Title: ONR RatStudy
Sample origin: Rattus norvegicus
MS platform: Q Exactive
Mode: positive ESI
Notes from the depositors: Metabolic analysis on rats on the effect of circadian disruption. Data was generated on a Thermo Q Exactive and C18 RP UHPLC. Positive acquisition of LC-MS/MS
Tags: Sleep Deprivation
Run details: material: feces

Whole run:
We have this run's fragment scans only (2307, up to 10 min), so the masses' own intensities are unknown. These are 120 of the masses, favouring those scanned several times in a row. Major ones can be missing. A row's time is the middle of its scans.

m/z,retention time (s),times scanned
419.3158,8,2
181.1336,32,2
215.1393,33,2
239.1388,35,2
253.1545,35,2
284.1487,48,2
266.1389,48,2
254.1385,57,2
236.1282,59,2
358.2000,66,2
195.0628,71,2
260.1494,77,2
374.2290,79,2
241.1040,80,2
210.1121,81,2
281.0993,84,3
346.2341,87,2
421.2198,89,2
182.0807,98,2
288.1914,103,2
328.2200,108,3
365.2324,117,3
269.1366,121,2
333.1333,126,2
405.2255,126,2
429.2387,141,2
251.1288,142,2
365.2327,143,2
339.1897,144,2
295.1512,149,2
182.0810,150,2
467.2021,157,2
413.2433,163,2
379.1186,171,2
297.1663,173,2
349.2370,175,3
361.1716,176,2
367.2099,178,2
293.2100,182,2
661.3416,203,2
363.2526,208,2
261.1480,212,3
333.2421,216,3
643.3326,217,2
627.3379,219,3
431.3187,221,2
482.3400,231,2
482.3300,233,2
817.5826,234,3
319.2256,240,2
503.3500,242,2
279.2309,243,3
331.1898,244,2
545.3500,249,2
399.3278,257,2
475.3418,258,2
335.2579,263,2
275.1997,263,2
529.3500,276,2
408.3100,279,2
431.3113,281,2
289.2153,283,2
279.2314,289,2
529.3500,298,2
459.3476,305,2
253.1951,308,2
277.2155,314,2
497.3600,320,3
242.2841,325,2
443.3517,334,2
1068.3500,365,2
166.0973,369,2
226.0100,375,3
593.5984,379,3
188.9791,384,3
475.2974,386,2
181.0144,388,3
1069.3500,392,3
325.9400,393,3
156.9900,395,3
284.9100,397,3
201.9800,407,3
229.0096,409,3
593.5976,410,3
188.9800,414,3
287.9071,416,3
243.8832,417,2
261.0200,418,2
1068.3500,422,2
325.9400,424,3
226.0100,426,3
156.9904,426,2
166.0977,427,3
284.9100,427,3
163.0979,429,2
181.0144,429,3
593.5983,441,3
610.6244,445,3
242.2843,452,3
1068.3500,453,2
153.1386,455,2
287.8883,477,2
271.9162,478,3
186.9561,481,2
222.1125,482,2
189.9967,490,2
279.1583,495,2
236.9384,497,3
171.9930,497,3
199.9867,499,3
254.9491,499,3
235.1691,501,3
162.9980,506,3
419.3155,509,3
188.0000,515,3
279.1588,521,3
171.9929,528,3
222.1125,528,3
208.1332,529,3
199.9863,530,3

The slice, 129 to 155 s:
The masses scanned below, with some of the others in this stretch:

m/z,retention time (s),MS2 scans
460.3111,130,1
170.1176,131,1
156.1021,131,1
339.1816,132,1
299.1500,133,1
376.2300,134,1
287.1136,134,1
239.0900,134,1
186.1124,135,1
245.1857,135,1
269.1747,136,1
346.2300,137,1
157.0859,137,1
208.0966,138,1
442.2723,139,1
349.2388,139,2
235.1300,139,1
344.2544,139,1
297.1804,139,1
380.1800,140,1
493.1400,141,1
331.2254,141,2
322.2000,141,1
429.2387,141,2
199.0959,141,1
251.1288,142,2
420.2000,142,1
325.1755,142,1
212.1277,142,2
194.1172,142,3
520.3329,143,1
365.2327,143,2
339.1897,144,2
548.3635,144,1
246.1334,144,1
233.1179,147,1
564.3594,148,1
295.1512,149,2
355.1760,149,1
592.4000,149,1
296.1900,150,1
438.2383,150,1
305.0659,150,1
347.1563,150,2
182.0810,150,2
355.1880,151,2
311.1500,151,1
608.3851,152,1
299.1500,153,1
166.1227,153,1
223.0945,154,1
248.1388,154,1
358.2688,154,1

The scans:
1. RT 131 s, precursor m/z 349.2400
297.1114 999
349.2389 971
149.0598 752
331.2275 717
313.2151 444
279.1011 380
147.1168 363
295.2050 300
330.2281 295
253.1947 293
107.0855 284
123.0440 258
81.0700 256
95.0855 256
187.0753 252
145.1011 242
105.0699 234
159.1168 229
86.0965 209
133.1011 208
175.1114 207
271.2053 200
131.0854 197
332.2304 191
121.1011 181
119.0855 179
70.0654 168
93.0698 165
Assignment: Fragments with one fitting formula: 159.1168 C12H15+, 147.1168 C11H15+, 145.1011 C11H13+, 133.1011 C10H13+, 131.0854 C10H11+, 119.0855 C9H11+, 107.0855 C8H11+, 105.0699 C8H9+, 95.0855 C7H11+, 93.0698 C7H9+, 86.0965 C5H12N+, 81.0700 C6H9+, 70.0654 C4H8N+. Formula: undetermined. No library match.

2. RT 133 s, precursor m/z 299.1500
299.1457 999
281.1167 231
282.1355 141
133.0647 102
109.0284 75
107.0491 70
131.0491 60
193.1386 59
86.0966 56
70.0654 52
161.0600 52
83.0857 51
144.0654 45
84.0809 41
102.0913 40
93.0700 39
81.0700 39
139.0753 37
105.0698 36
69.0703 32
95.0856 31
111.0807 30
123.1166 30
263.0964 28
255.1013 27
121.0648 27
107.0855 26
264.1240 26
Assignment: Mass differences fit C6H8O6 to 123.1166. Fragments with one fitting formula: 123.1166 C9H15+, 107.0855 C8H11+, 105.0698 C8H9+, 95.0856 C7H11+, 93.0700 C7H9+, 86.0966 C5H12N+, 84.0809 C5H10N+, 83.0857 C6H11+, 81.0700 C6H9+, 70.0654 C4H8N+, 69.0703 C5H9+. Formula: undetermined. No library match.

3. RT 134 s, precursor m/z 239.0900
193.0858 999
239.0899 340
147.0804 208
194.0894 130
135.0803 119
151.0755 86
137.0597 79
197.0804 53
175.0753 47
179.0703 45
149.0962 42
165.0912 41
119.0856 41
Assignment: Likely formula C12H14O5 ([M+H]+, ion C12H15O5+).
Peak formulas, by exact mass:
119.0856: C9H11+
135.0803: C9H11O+
137.0597: C8H9O2+
147.0804: C10H11O+ (C2H4O4 lost)
149.0962: C10H13O+ (C2H2O4 lost)
151.0755: C9H11O2+ (C3H4O3 lost)
165.0912: C10H13O2+ (C2H2O3 lost)
175.0753: C11H11O2+ (CH2O2 + H2O lost)
179.0703: C10H11O3+ (C2H4O2 lost)
193.0858: C11H13O3+ (CH2O2 lost)
197.0804: C10H13O4+ (C2H2O lost)
239.0899: C12H15O5+ (precursor)

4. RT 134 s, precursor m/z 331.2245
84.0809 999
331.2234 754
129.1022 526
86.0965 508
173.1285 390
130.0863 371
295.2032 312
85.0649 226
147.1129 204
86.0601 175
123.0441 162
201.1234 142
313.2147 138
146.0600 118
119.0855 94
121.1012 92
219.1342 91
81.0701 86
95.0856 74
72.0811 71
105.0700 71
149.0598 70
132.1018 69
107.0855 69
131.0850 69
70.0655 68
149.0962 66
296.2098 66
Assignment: Ion formula probably C16H31N2O5+.
Peak formulas, by exact mass:
70.0655: C4H8N+
72.0811: C4H10N+
81.0701: C6H9+
84.0809: C5H10N+
85.0649: C5H9O+
86.0601: C4H8NO+
86.0965: C5H12N+
95.0856: C7H11+
105.0700: C8H9+
107.0855: C8H11+
119.0855: C9H11+
123.0441: C7H7O2+
129.1022: C6H13N2O+
130.0863: C6H12NO2+
131.0850: C10H11+
132.1018: C6H14NO2+
146.0600: C9H8NO+
147.1129: C6H15N2O2+
149.0598: C9H9O2+
149.0962: C10H13O+
173.1285: C8H17N2O2+
201.1234: C9H17N2O3+
219.1342: C9H19N2O4+
295.2032: C16H27N2O3+ (2 H2O lost)
313.2147: C16H29N2O4+ (H2O lost)
331.2234: C16H31N2O5+ (precursor)

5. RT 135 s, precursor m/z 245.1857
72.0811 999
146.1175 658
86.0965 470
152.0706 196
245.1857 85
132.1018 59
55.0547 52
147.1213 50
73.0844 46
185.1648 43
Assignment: Level 3: related to the [M+H]+ ion of ValylIsoleucine, CCC(C)C(NC(=O)C(N)C(C)C)C(=O)O, with +CH2 (+14.0157 Da). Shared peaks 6, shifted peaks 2. Formula C12H24N2O3, [M+H]+. The formula is firmer than the structure.
Peak formulas, by exact mass:
55.0547: C4H7+
72.0811: C4H10N+
86.0965: C5H12N+
132.1018: C6H14NO2+
146.1175: C7H16NO2+ (C5H9NO lost)
185.1648: C10H21N2O+ (C2H4O2 lost)
245.1857: C12H25N2O3+ (precursor)

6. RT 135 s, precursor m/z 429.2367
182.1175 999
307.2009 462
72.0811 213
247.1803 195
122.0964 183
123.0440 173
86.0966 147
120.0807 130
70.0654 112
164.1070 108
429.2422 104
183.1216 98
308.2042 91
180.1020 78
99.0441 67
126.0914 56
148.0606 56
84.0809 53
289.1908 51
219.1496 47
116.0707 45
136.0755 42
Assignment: Fragments with one fitting formula: 122.0964 C8H12N+, 120.0807 C8H10N+, 86.0966 C5H12N+, 84.0809 C5H10N+, 72.0811 C4H10N+, 70.0654 C4H8N+. Ranked ion formulas (unconfirmed): C24H33N2O5+, score 0.10. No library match.

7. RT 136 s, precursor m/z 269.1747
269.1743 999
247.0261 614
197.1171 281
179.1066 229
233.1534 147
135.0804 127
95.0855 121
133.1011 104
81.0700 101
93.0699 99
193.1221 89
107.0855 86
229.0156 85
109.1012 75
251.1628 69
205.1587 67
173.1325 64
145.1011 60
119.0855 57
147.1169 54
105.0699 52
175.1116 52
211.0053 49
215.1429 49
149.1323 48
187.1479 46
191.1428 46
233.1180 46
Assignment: Likely formula C15H24O4 ([M+H]+, ion C15H25O4+).
Peak formulas, by exact mass:
81.0700: C6H9+
93.0699: C7H9+
95.0855: C7H11+
105.0699: C8H9+
107.0855: C8H11+
109.1012: C8H13+
119.0855: C9H11+
133.1011: C10H13+
135.0804: C9H11O+
145.1011: C11H13+
147.1169: C11H15+
149.1323: C11H17+
173.1325: C13H17+
175.1116: C12H15O+
179.1066: C11H15O2+ (C4H10O2 lost)
187.1479: C14H19+
191.1428: C13H19O+ (C2H6O3 lost)
193.1221: C12H17O2+ (C3H8O2 lost)
197.1171: C11H17O3+ (C4H8O lost)
205.1587: C14H21O+ (CH2O2 + H2O lost)
215.1429: C15H19O+ (3 H2O lost)
233.1534: C15H21O2+ (2 H2O lost)
251.1628: C15H23O3+ (H2O lost)
269.1743: C15H25O4+ (precursor)

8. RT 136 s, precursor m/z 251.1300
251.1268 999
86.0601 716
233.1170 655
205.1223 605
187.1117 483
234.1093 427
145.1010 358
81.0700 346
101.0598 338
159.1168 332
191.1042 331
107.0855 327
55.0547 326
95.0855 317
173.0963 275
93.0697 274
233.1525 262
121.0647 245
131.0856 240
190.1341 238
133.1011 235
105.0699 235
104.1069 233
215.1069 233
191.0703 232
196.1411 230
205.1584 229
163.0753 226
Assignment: Fragments with one fitting formula: 159.1168 C12H15+, 145.1010 C11H13+, 133.1011 C10H13+, 131.0856 C10H11+, 107.0855 C8H11+, 105.0699 C8H9+, 95.0855 C7H11+, 93.0697 C7H9+, 81.0700 C6H9+, 55.0547 C4H7+. Formula: undetermined. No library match.

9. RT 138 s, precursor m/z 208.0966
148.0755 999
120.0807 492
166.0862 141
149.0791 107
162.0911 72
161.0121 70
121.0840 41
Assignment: Likely formula C11H13NO3 ([M+H]+, ion C11H14NO3+).
Peak formulas, by exact mass:
120.0807: C8H10N+ (C3H4O3 lost)
148.0755: C9H10NO+ (C2H4O2 lost)
162.0911: C10H12NO+ (CH2O2 lost)
166.0862: C9H12NO2+ (C2H2O lost)
Chance of each structure for C11H13NO3 [M+H]+:
N-acetylphenylalanine, CC(=O)NC(Cc1ccccc1)C(=O)O, p=0.27
none of these, p=0.73

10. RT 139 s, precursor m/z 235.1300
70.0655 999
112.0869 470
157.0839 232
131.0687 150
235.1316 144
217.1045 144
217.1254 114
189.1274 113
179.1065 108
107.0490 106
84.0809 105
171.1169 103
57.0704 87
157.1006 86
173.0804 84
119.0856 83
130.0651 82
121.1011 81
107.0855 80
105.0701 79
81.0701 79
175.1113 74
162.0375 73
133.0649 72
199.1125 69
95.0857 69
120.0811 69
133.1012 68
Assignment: Mass differences fit C6H6 to 157.0839. Fragments with one fitting formula: 107.0855 C8H11+, 95.0857 C7H11+, 84.0809 C5H10N+, 81.0701 C6H9+, 70.0655 C4H8N+, 57.0704 C4H9+. Formula: undetermined. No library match.

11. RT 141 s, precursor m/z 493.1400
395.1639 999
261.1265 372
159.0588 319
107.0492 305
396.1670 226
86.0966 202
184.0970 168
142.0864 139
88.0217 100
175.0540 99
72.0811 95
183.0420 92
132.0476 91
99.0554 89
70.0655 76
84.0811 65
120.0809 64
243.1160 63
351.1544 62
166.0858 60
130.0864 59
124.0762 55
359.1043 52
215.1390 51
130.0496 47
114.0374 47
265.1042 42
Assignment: Likely formula C19H29N2O9PS ([M+H]+, ion C19H30N2O9PS+). Class: Carboxylic acids and derivatives.
Peak formulas, by exact mass:
70.0655: C4H8N+
72.0811: C4H10N+
84.0811: C5H10N+
86.0966: C5H12N+
88.0217: C3H6NS+
99.0554: C4H7N2O+
107.0492: C7H7O+
114.0374: C5H8NS+
120.0809: C8H10N+
124.0762: C7H10NO+
130.0496: C5H8NO3+
130.0864: C6H12NO2+
132.0476: C5H10NOS+
142.0864: C7H12NO2+
159.0588: C6H11N2OS+
166.0858: C9H12NO2+
184.0970: C9H14NO3+
215.1390: C10H19N2O3+
395.1639: C19H27N2O5S+ (H3PO4 lost)
Chance of each structure for C19H29N2O9PS [M+H]+:
CC(C)(COP(=O)(O)O)C(O)C(=O)NCCC(=O)NCCSC(=O)Cc1ccc(O)cc1 (in silico), p=0.19
none of these, p=0.81

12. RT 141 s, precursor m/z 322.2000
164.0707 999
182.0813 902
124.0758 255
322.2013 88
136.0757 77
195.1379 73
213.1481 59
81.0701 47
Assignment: Ion formula C18H28NO4+; adduct and structure open.
Peak formulas, by exact mass:
81.0701: C6H9+
124.0758: C7H10NO+
136.0757: C8H10NO+
164.0707: C9H10NO2+
182.0813: C9H12NO3+
195.1379: C12H19O2+
213.1481: C12H21O3+
322.2013: C18H28NO4+ (precursor)

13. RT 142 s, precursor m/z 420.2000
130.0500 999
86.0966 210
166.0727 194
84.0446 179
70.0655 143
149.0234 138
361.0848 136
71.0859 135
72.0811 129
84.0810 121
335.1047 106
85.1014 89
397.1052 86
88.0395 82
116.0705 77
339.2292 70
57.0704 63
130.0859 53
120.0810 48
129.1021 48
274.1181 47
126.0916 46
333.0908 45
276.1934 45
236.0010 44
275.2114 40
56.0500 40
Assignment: Ion formula probably C22H30NO7+. This spectrum alone may not be enough to confirm it.
Peak formulas, by exact mass:
56.0500: C3H6N+
57.0704: C4H9+
70.0655: C4H8N+
71.0859: C5H11+
72.0811: C4H10N+
84.0446: C4H6NO+
84.0810: C5H10N+
85.1014: C6H13+
86.0966: C5H12N+
88.0395: C3H6NO2+
116.0705: C5H10NO2+
120.0810: C8H10N+
126.0916: C7H12NO+
130.0500: C5H8NO3+
130.0859: C6H12NO2+
149.0234: C8H5O3+
Chance of each structure for C22H29NO7 [M+H]+:
O=C(O)C1OC(Oc2ccc3c(c2)C24CCCCC2C(C3)NCC4)C(O)C(O)C1O, p=0.27
O=C(O)C1OC(Oc2ccc3c(c2)C24CCNC(CC2)CC4CC3)C(O)C(O)C1O, p=0.03
none of these, p=0.70

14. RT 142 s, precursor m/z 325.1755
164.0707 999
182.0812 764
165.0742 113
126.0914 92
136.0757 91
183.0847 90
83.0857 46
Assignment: Ion formula probably C16H25N2O5+. This spectrum alone may not be enough to confirm it.
Peak formulas, by exact mass:
83.0857: C6H11+
126.0914: C7H12NO+
136.0757: C8H10NO+
164.0707: C9H10NO2+
182.0812: C9H12NO3+

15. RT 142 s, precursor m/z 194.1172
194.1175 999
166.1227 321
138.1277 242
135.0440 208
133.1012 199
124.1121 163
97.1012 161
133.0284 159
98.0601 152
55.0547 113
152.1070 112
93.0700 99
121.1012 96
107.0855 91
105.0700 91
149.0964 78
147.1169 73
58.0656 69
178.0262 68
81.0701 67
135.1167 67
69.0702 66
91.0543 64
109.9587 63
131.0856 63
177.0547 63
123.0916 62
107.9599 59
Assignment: Ion formula probably C11H16NO2+.
Peak formulas, by exact mass:
55.0547: C4H7+
58.0656: C3H8N+
69.0702: C5H9+
81.0701: C6H9+
91.0543: C7H7+
93.0700: C7H9+
97.1012: C7H13+ (C4H3NO2 lost)
98.0601: C5H8NO+ (C6H8O lost)
105.0700: C8H9+ (C3H7NO2 lost)
107.0855: C8H11+ (C3H5NO2 lost)
124.1121: C8H14N+ (C3H2O2 lost)
131.0856: C10H11+ (CH5NO2 lost)
133.1012: C10H13+ (CH3NO2 lost)
135.0440: C8H7O2+ (C3H9N lost)
135.1167: C10H15+ (CHNO2 lost)
138.1277: C9H16N+ (C2O2 lost)
149.0964: C10H13O+ (CH3NO lost)
152.1070: C9H14NO+ (C2H2O lost)
166.1227: C10H16NO+ (CO lost)
194.1175: C11H16NO2+ (precursor)

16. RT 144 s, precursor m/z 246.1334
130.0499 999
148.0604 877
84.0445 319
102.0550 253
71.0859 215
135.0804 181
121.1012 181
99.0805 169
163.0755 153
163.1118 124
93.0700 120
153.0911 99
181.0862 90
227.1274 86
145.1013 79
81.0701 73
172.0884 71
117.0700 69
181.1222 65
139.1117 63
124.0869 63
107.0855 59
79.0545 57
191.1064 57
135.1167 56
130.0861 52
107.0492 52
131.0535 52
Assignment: Likely formula C11H19NO5 ([M+H]+, ion C11H20NO5+). Class: Carboxylic acids and derivatives.
Peak formulas, by exact mass:
71.0859: C5H11+
79.0545: C6H7+
81.0701: C6H9+
84.0445: C4H6NO+
93.0700: C7H9+
99.0805: C6H11O+
102.0550: C4H8NO2+
107.0492: C7H7O+
107.0855: C8H11+
117.0700: C9H9+
130.0499: C5H8NO3+
130.0861: C6H12NO2+
135.0804: C9H11O+
135.1167: C10H15+
139.1117: C9H15O+
148.0604: C5H10NO4+ (C6H10O lost)
153.0911: C9H13O2+ (C2H7NO3 lost)
163.0755: C10H11O2+
181.0862: C10H13O3+
Chance of each structure for C11H19NO5 [M+H]+:
Glu-C6:0, CCCCCC(=O)NC(CCC(=O)O)C(=O)O, p=0.30
none of these, p=0.70

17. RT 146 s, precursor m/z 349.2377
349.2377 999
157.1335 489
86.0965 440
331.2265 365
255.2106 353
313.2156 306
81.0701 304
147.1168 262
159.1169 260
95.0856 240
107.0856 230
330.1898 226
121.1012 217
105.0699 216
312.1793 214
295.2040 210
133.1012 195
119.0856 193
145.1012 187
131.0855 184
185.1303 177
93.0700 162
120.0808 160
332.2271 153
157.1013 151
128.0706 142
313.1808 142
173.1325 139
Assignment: Mass differences fit H2O to 331.2265, 2 H2O to 313.2156. Fragments with one fitting formula: 173.1325 C13H17+, 159.1169 C12H15+, 157.1013 C12H13+, 147.1168 C11H15+, 145.1012 C11H13+, 133.1012 C10H13+, 131.0855 C10H11+, 120.0808 C8H10N+, 119.0856 C9H11+, 107.0856 C8H11+, 105.0699 C8H9+, 95.0856 C7H11+, 93.0700 C7H9+, 86.0965 C5H12N+, 81.0701 C6H9+. Formula: undetermined. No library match.

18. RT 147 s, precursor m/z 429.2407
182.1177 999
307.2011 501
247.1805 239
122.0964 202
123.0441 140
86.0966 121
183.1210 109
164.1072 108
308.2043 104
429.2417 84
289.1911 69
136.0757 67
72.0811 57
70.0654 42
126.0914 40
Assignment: Fragments with one fitting formula: 122.0964 C8H12N+, 86.0966 C5H12N+, 72.0811 C4H10N+. Ranked ion formulas (unconfirmed): C21H37N2O5S+, score 0.15. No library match.

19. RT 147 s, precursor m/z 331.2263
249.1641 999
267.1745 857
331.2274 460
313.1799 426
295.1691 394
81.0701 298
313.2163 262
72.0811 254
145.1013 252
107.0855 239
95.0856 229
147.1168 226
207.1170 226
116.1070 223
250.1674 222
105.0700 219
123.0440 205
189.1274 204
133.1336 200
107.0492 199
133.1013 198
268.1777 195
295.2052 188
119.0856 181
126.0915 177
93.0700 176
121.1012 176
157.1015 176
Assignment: Mass differences fit H2O to 313.2163, 2 H2O to 295.2052. Fragments with one fitting formula: 157.1015 C12H13+, 147.1168 C11H15+, 145.1013 C11H13+, 133.1336 C6H17N2O+, 133.1013 C10H13+, 119.0856 C9H11+, 107.0855 C8H11+, 105.0700 C8H9+, 95.0856 C7H11+, 93.0700 C7H9+, 81.0701 C6H9+, 72.0811 C4H10N+. Formula: undetermined. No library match.

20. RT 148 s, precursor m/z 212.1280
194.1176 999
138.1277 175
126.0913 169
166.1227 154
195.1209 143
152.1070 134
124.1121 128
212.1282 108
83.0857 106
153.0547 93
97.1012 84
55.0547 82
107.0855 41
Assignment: Ion formula C11H18NO3+; adduct and structure open.
Peak formulas, by exact mass:
55.0547: C4H7+
83.0857: C6H11+
97.1012: C7H13+
107.0855: C8H11+
124.1121: C8H14N+ (C3H4O3 lost)
126.0913: C7H12NO+ (C4H6O2 lost)
138.1277: C9H16N+ (C2H2O3 lost)
152.1070: C9H14NO+ (C2H4O2 lost)
153.0547: C8H9O3+ (C3H9N lost)
166.1227: C10H16NO+ (CH2O2 lost)
194.1176: C11H16NO2+ (H2O lost)
212.1282: C11H18NO3+ (precursor)

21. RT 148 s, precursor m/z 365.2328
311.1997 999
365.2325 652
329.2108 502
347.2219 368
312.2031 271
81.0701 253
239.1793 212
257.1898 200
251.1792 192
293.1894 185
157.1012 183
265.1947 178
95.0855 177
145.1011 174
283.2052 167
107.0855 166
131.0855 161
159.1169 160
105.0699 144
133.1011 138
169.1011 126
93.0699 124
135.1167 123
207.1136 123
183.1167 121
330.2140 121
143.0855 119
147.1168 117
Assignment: Ion formula C21H33O5+; adduct and structure open.
Peak formulas, by exact mass:
81.0701: C6H9+
93.0699: C7H9+
95.0855: C7H11+
105.0699: C8H9+
107.0855: C8H11+
131.0855: C10H11+
133.1011: C10H13+
135.1167: C10H15+
143.0855: C11H11+
145.1011: C11H13+
147.1168: C11H15+
157.1012: C12H13+
159.1169: C12H15+
169.1011: C13H13+
183.1167: C14H15+
239.1793: C18H23+
251.1792: C19H23+
257.1898: C18H25O+
265.1947: C20H25+
283.2052: C20H27O+
293.1894: C21H25O+
311.1997: C21H27O2+ (3 H2O lost)
329.2108: C21H29O3+ (2 H2O lost)
347.2219: C21H31O4+ (H2O lost)
365.2325: C21H33O5+ (precursor)

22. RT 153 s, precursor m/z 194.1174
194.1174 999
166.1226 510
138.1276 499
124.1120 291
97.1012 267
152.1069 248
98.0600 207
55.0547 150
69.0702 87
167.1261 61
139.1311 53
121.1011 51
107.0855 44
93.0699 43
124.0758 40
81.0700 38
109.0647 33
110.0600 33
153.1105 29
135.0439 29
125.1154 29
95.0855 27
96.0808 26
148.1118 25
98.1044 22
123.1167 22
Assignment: Ion formula C11H16NO2+; adduct and structure open.
Peak formulas, by exact mass:
55.0547: C4H7+
69.0702: C5H9+
81.0700: C6H9+
93.0699: C7H9+
95.0855: C7H11+ (C4H5NO2 lost)
96.0808: C6H10N+ (C5H6O2 lost)
97.1012: C7H13+ (C4H3NO2 lost)
98.0600: C5H8NO+ (C6H8O lost)
107.0855: C8H11+ (C3H5NO2 lost)
109.0647: C7H9O+ (C4H7NO lost)
110.0600: C6H8NO+ (C5H8O lost)
123.1167: C9H15+ (C2HNO2 lost)
124.0758: C7H10NO+ (C4H6O lost)
124.1120: C8H14N+ (C3H2O2 lost)
135.0439: C8H7O2+ (C3H9N lost)
138.1276: C9H16N+ (C2O2 lost)
148.1118: C10H14N+ (CH2O2 lost)
152.1069: C9H14NO+ (C2H2O lost)
166.1226: C10H16NO+ (CO lost)
194.1174: C11H16NO2+ (precursor)

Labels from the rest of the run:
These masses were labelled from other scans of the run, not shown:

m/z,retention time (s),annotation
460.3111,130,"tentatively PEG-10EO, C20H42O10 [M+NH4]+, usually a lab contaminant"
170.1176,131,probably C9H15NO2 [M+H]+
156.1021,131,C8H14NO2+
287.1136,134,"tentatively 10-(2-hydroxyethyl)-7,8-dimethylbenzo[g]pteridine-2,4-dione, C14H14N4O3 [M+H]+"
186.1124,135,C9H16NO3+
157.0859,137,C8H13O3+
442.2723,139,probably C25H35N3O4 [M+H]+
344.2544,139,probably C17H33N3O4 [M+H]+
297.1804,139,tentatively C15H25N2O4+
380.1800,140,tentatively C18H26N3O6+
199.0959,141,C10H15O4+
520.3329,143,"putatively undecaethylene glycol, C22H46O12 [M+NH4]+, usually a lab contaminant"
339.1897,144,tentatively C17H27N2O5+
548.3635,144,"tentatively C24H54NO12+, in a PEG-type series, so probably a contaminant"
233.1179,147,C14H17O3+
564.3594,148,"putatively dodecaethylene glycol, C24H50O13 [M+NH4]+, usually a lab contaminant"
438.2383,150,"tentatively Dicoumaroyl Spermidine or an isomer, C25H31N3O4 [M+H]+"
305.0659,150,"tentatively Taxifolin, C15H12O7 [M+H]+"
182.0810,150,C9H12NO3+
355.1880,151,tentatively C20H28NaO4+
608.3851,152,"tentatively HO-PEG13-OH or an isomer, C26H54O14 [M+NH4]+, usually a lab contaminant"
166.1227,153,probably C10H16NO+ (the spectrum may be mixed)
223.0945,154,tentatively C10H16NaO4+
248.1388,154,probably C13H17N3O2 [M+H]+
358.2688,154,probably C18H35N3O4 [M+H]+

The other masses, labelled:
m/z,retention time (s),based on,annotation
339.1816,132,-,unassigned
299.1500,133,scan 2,unassigned
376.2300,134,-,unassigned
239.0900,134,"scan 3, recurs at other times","probably C12H14O5 [M+H]+ (perhaps background, or a peak's tail)"
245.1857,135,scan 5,probably C12H24N2O3 [M+H]+
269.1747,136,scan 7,probably C15H24O4 [M+H]+
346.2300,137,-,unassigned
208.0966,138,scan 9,probably C11H13NO3 [M+H]+
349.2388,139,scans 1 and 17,unassigned
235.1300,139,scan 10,unassigned
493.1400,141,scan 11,probably C19H29N2O9PS [M+H]+
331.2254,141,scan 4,tentatively C16H31N2O5+
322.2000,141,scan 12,C18H28NO4+
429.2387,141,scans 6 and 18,unassigned
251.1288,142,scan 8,unassigned
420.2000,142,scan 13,tentatively C22H30NO7+
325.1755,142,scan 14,tentatively C16H25N2O5+
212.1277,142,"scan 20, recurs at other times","C11H18NO3+ (perhaps background, or a peak's tail)"
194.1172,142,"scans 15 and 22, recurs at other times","tentatively C11H16NO2+ (perhaps background, or a peak's tail)"
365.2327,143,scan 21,C21H33O5+
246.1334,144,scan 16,probably C11H19NO5 [M+H]+
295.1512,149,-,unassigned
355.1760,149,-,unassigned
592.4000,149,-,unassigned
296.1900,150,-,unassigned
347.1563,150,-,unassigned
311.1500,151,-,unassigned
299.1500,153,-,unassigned